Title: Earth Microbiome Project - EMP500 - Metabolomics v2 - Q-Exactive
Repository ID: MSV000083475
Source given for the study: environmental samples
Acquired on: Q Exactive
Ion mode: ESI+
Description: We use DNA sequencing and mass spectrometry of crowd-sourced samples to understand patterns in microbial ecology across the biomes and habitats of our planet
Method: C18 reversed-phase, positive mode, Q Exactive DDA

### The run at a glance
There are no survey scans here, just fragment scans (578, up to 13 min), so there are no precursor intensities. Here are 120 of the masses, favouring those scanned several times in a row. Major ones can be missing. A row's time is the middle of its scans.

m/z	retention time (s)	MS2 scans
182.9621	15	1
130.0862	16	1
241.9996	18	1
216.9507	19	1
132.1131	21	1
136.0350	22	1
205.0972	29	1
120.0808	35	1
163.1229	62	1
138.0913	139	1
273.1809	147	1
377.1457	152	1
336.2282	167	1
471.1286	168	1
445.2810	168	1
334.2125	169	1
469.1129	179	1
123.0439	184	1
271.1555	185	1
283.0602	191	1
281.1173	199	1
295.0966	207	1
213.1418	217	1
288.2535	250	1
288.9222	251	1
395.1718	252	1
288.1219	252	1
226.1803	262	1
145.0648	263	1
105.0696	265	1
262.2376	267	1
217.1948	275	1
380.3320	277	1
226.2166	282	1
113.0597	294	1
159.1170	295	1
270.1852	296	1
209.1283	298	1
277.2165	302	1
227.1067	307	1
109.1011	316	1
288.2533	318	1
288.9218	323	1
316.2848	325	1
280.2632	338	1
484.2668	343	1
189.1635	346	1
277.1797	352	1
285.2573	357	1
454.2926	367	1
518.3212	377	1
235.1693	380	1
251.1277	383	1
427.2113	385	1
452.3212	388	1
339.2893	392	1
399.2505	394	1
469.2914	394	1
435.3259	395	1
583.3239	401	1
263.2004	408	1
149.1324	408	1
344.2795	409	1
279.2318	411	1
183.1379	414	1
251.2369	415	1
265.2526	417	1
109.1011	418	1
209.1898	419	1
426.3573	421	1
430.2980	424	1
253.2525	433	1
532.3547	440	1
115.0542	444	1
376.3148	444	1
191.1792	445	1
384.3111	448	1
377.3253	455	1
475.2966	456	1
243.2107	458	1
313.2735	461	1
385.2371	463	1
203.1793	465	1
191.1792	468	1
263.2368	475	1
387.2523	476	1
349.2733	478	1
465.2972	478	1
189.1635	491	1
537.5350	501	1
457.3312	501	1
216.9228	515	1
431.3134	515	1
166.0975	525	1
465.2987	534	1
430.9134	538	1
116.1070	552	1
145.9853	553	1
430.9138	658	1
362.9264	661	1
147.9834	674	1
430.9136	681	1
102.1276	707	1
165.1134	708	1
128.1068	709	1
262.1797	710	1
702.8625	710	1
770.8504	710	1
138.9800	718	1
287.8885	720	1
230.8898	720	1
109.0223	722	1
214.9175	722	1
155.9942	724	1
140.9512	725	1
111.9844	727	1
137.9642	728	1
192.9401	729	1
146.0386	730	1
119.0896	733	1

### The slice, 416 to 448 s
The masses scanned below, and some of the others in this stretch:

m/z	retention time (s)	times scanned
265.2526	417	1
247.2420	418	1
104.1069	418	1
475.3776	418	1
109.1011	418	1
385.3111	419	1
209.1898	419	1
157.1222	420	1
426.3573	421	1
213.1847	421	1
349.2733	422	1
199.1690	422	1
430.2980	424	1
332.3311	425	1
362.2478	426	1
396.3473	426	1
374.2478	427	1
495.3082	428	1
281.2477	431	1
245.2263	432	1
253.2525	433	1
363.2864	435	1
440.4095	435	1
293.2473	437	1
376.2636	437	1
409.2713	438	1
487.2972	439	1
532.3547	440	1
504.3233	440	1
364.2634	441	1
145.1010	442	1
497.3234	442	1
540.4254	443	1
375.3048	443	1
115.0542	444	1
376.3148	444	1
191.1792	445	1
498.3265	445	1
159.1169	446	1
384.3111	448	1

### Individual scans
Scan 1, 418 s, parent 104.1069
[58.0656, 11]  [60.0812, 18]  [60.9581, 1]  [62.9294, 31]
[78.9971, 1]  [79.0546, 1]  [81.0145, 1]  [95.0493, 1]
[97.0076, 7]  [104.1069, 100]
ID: Ion formula C5H14NO+; adduct and structure open. May be an in-source fragment.

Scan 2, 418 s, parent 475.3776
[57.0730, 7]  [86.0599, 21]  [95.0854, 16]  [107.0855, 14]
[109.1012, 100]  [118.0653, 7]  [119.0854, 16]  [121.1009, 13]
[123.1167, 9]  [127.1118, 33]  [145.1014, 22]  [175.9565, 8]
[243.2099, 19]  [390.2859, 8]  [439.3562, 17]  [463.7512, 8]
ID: Ion formula C30H51O4+; adduct and structure open.
Annotated peaks: 95.0854 = C7H11+; 107.0855 = C8H11+; 109.1012 = C8H13+; 119.0854 = C9H11+; 121.1009 = C9H13+; 123.1167 = C9H15+; 127.1118 = C8H15O+; 145.1014 = C11H13+; 243.2099 = C18H27+; 439.3562 = C30H47O2+ loss of 2 H2O

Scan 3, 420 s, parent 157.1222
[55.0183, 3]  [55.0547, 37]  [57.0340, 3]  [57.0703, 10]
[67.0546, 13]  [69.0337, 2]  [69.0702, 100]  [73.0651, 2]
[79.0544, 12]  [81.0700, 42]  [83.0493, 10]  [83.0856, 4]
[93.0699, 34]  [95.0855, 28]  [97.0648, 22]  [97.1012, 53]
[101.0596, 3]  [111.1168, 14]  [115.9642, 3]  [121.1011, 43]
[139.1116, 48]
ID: Tentatively Delta-nonalactone, CCCCC1CCCC(=O)O1 or a related isomer (C9H16O2, [M+H]+). Likely class: Lactones.
Structure candidates for C9H16O2 [M+H]+, most likely first: Delta-nonalactone, CCCCC1CCCC(=O)O1 14%; -Nonanolactone, CCCCCC1CCC(=O)O1 14%; 3-Methyl-4-octanolide, CCCCC1OC(=O)CC1C 5%; 4-Hydroxynonenal, CCCCCC(O)C=CC=O 3%; other 64%
Annotated peaks: 55.0547 = C4H7+; 57.0703 = C4H9+; 67.0546 = C5H7+ loss of C4H10O2; 69.0702 = C5H9+ loss of C4H8O2; 79.0544 = C6H7+; 81.0700 = C6H9+ loss of C3H8O2; 83.0493 = C5H7O+ loss of C4H10O; 93.0699 = C7H9+; 95.0855 = C7H11+ loss of C2H6O2; 97.0648 = C6H9O+ loss of C3H8O; 97.1012 = C7H13+ loss of C2H4O2; 111.1168 = C8H15+ loss of CH2O2; 121.1011 = C9H13+ loss of 2 H2O; 139.1116 = C9H15O+ loss of H2O

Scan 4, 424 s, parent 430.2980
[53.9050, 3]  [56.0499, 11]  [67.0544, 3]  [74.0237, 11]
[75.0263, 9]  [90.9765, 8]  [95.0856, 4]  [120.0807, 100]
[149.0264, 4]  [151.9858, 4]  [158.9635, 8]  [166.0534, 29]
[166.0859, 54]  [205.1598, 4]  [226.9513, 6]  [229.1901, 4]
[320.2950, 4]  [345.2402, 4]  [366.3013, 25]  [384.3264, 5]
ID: Ion C23H44NO4S+, likely [M+H]+ of C23H43NO4S; structure open. A better scan would help confirm this.
Annotated peaks: 56.0499 = C3H6N+; 74.0237 = C2H4NO2+; 75.0263 = C3H7S+; 95.0856 = C7H11+; 120.0807 = C8H10N+; 149.0264 = C5H9O3S+; 166.0534 = C5H12NO3S+; 166.0859 = C9H12NO2+; 320.2950 = C21H38NO+; 366.3013 = C22H40NO3+ loss of CH4OS

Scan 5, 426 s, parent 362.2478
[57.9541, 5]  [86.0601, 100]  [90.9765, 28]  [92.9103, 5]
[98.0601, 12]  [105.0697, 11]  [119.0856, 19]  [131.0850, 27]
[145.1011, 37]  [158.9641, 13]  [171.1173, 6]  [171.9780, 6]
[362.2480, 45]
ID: Formula only (level 4): C25H31NO, [M+H]+.
Annotated peaks: 86.0601 = C4H8NO+; 98.0601 = C5H8NO+; 105.0697 = C8H9+; 119.0856 = C9H11+; 131.0850 = C10H11+; 145.1011 = C11H13+; 171.1173 = C13H15+; 362.2480 = precursor

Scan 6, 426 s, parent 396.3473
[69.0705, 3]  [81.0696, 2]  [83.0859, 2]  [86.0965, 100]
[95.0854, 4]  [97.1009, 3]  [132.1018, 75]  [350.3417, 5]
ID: Ion C24H46NO3+, likely [M+H]+ of C24H45NO3; structure open. Likely class: Carboxylic acids and derivatives.
Annotated peaks: 86.0965 = C5H12N+; 132.1018 = C6H14NO2+; 350.3417 = C23H44NO+ loss of CH2O2

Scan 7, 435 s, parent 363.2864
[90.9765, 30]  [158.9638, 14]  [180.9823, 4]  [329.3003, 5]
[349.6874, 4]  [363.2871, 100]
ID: Ion formula C21H40NaO3+; adduct and structure open. Another ion of the same compound would help confirm this.

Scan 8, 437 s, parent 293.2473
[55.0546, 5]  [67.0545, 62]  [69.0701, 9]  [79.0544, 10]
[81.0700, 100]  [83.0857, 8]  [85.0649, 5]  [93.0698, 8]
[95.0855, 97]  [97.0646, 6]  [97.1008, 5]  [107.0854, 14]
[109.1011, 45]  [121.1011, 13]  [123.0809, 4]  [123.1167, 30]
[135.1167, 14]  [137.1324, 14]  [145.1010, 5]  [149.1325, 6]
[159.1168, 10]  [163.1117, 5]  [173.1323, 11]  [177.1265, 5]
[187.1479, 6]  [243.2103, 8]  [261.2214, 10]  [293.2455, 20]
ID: A weak lead: FA 18:3 methyl ester, C19H32O2, [M+H]+.
Annotated peaks: 55.0546 = C4H7+; 67.0545 = C5H7+; 69.0701 = C5H9+; 79.0544 = C6H7+; 81.0700 = C6H9+; 83.0857 = C6H11+; 85.0649 = C5H9O+; 93.0698 = C7H9+; 95.0855 = C7H11+; 97.0646 = C6H9O+; 97.1008 = C7H13+; 107.0854 = C8H11+; 109.1011 = C8H13+; 121.1011 = C9H13+; 123.0809 = C8H11O+; 123.1167 = C9H15+; 135.1167 = C10H15+; 137.1324 = C10H17+; 145.1010 = C11H13+; 149.1325 = C11H17+; 159.1168 = C12H15+; 163.1117 = C11H15O+; 177.1265 = C12H17O+; 243.2103 = C18H27+; 261.2214 = C18H29O+ loss of CH4O; 293.2455 = precursor

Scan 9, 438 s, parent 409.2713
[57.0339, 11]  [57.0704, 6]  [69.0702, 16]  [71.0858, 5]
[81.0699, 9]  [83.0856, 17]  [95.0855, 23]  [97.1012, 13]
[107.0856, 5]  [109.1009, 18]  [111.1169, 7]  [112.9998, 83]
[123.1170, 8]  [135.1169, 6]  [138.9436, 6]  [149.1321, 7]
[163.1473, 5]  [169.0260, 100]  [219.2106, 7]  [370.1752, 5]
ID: Ion C20H42O6P+, likely [M+H]+ of C20H41O6P; structure open.
Structure candidates for C20H41O6P [M+H]+, most likely first: CCCCCCCCCCCCCCCC1OCC(COP(=O)(O)OC)O1 (in silico) 19%; other 81%
Annotated peaks: 57.0339 = C3H5O+; 57.0704 = C4H9+; 69.0702 = C5H9+; 71.0858 = C5H11+; 81.0699 = C6H9+; 83.0856 = C6H11+; 95.0855 = C7H11+; 97.1012 = C7H13+; 107.0856 = C8H11+; 109.1009 = C8H13+; 111.1169 = C8H15+; 112.9998 = CH6O4P+; 123.1170 = C9H15+; 135.1169 = C10H15+; 149.1321 = C11H17+; 163.1473 = C12H19+; 169.0260 = C4H10O5P+; 219.2106 = C16H27+

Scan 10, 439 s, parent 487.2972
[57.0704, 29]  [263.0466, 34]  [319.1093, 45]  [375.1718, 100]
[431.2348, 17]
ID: [M+H]+ of C29H43O4P; best candidate, uncertain: CC(C)(C)c1cc2c(c(C(C)(C)C)c1)OP(=O)(O)Oc1c(cc(C(C)(C)C)cc1C(C)(C)C)C2. Likely class: Organic phosphoric acids and derivatives.
Structure candidates for C29H43O4P [M+H]+, most likely first: CC(C)(C)c1cc2c(c(C(C)(C)C)c1)OP(=O)(O)Oc1c(cc(C(C)(C)C)cc1C(C)(C)C)C2 54%; CC(C)(C)c1ccc2c(C(C)(C)C)c1Cc1c(C(C)(C)C)ccc(c1C(C)(C)C)OP(=O)(O)O2 4%; COP1(=O)Oc2c(cc(C(C)(C)C)cc2C(C)(C)C)-c2cc(C(C)(C)C)cc(C(C)(C)C)c2O1 4%; CC(C)(C)c1cc2c(c(C(C)(C)C)c1)Cc1c(cc(C(C)(C)C)cc1C(C)(C)C)OP(=O)(O)O2 4%; other 34%
Annotated peaks: 57.0704 = C4H9+; 263.0466 = C13H12O4P+; 319.1093 = C17H20O4P+; 375.1718 = C21H28O4P+; 431.2348 = C25H36O4P+ loss of C4H8

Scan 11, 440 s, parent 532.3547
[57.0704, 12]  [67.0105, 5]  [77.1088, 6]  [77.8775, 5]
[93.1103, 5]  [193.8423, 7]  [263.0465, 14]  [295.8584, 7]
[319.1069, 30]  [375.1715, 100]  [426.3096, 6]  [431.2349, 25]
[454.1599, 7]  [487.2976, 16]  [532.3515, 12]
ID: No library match. No formula scored well. Precursor loses C2H7N to 487.2976. Small ions: 57.0704 C4H9+.

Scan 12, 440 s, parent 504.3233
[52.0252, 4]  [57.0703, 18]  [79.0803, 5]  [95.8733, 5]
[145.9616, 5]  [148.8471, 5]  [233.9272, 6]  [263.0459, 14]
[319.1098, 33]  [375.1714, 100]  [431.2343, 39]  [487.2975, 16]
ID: Appears at about the same time as scan 10, and together they fit one molecule, C29H43O4P, as [M+H]+ there and [M+NH4]+ here. [M+NH4]+ of C29H43O4P; best candidate, uncertain: CC(C)(C)c1cc2c(c(C(C)(C)C)c1)OP(=O)(O)Oc1c(cc(C(C)(C)C)cc1C(C)(C)C)C2.
Structure candidates for C29H43O4P [M+NH4]+, most likely first: CC(C)(C)c1cc2c(c(C(C)(C)C)c1)OP(=O)(O)Oc1c(cc(C(C)(C)C)cc1C(C)(C)C)C2 62%; other 38%
Annotated peaks: 57.0703 = C4H9+; 263.0459 = C13H12O4P+; 319.1098 = C17H20O4P+; 375.1714 = C21H28O4P+; 431.2343 = C25H36O4P+ loss of C4H11N; 487.2975 = C29H44O4P+ loss of NH3

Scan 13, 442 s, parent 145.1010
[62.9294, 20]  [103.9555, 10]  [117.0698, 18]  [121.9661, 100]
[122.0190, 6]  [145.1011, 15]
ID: Ion formula C11H13+; adduct and structure open. A better scan would help confirm this. Some main peaks are unassigned, so the spectrum may be mixed.

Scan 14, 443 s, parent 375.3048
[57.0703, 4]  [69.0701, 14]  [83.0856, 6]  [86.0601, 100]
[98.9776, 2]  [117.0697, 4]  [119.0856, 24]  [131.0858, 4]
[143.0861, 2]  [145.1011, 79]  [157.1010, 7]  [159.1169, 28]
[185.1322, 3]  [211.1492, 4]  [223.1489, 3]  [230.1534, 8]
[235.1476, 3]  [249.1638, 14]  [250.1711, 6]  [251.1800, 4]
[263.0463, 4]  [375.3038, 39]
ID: Ion formula C28H39+; adduct and structure open. A better scan would help confirm this.
Annotated peaks: 57.0703 = C4H9+; 69.0701 = C5H9+; 83.0856 = C6H11+; 117.0697 = C9H9+; 119.0856 = C9H11+; 131.0858 = C10H11+; 145.1011 = C11H13+; 157.1010 = C12H13+; 159.1169 = C12H15+; 249.1638 = C19H21+; 375.3038 = precursor

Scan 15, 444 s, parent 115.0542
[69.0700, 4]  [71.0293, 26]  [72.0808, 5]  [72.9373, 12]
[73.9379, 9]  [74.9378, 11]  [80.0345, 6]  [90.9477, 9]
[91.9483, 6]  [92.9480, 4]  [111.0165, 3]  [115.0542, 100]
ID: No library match. No formula scored well.

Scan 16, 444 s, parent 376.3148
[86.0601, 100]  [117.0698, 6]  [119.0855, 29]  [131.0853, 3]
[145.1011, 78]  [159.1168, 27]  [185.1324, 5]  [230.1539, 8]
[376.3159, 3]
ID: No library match. No formula scored well. Small ions: 159.1168 C12H15+, 145.1011 C11H13+, 119.0855 C9H11+, 117.0698 C9H9+, 86.0601 C4H8NO+.

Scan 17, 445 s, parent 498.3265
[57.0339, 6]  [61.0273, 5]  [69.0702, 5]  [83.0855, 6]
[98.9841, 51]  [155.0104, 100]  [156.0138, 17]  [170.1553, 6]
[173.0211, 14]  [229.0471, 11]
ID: Likely the lipid LPG O-18:1 (C24H49O8P, [M+H]+). The selected precursor is its M+1 isotope peak.

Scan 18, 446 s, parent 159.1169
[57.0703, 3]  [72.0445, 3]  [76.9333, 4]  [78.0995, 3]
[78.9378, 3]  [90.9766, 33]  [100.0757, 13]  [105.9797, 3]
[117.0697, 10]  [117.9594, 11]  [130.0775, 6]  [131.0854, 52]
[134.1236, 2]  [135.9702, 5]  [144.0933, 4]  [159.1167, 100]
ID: Ion formula C12H15+; adduct and structure open. A better scan would help confirm this.
Annotated peaks: 57.0703 = C4H9+; 117.0697 = C9H9+ loss of C3H6; 130.0775 = C10H10+•; 131.0854 = C10H11+ loss of C2H4; 159.1167 = precursor

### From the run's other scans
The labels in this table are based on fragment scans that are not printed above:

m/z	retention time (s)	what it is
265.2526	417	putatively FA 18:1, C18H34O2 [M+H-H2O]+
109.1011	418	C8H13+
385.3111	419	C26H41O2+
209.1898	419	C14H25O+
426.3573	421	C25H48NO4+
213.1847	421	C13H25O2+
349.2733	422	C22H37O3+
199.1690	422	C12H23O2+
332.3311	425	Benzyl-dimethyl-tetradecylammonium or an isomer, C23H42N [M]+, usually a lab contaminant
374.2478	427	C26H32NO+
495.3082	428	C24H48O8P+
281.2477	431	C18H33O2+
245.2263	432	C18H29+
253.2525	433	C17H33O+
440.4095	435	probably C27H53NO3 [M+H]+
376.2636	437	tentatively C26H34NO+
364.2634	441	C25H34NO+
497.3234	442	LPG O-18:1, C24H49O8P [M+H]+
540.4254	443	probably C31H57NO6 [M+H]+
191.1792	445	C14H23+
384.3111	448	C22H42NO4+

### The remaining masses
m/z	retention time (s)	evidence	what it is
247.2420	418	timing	probably [M+H-2H2O]+ of the molecule that gives 265.2526 (putatively FA 18:1)
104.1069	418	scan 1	probably C5H14NO+
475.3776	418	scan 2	C30H51O4+
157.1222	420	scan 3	tentatively Delta-nonalactone or an isomer, C9H16O2 [M+H]+
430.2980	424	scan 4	probably C23H43NO4S [M+H]+
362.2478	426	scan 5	probably C25H31NO [M+H]+
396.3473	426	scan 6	probably C24H45NO3 [M+H]+
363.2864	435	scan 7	probably C21H40NaO3+
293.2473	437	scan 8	tentatively FA 18:3 methyl ester, C19H32O2 [M+H]+
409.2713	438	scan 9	probably C20H41O6P [M+H]+
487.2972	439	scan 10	tentatively CC(C)(C)c1cc2c(c(C(C)(C)C)c1)OP(=O)(O)Oc1c(cc(C(C)(C)C)cc1C(C)(C)C)C2, C29H43O4P [M+H]+, usually a lab contaminant
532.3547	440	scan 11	unlabelled
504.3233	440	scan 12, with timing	probably [M+NH4]+ of the molecule that gives 487.2972 (C29H43O4P), usually a lab contaminant
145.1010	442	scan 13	probably C11H13+ (the spectrum may be mixed)
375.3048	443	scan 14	probably C28H39+
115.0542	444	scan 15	unlabelled
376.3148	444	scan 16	unlabelled
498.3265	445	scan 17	perhaps an isotope peak of C24H50O8P+
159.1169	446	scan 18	probably C12H15+

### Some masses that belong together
- At 417 s, 2 masses probably come from one molecule, putatively FA 18:1 (C18H34O2): 265.2526 [M+H-H2O]+ and 247.2420 [M+H-2H2O]+.
- At 439 s, 2 masses probably come from one molecule, tentatively CC(C)(C)c1cc2c(c(C(C)(C)C)c1)OP(=O)(O)Oc1c(cc(C(C)(C)C)cc1C(C)(C)C)C2 (C29H43O4P), usually a lab contaminant: 487.2972 [M+H]+ and 504.3233 [M+NH4]+.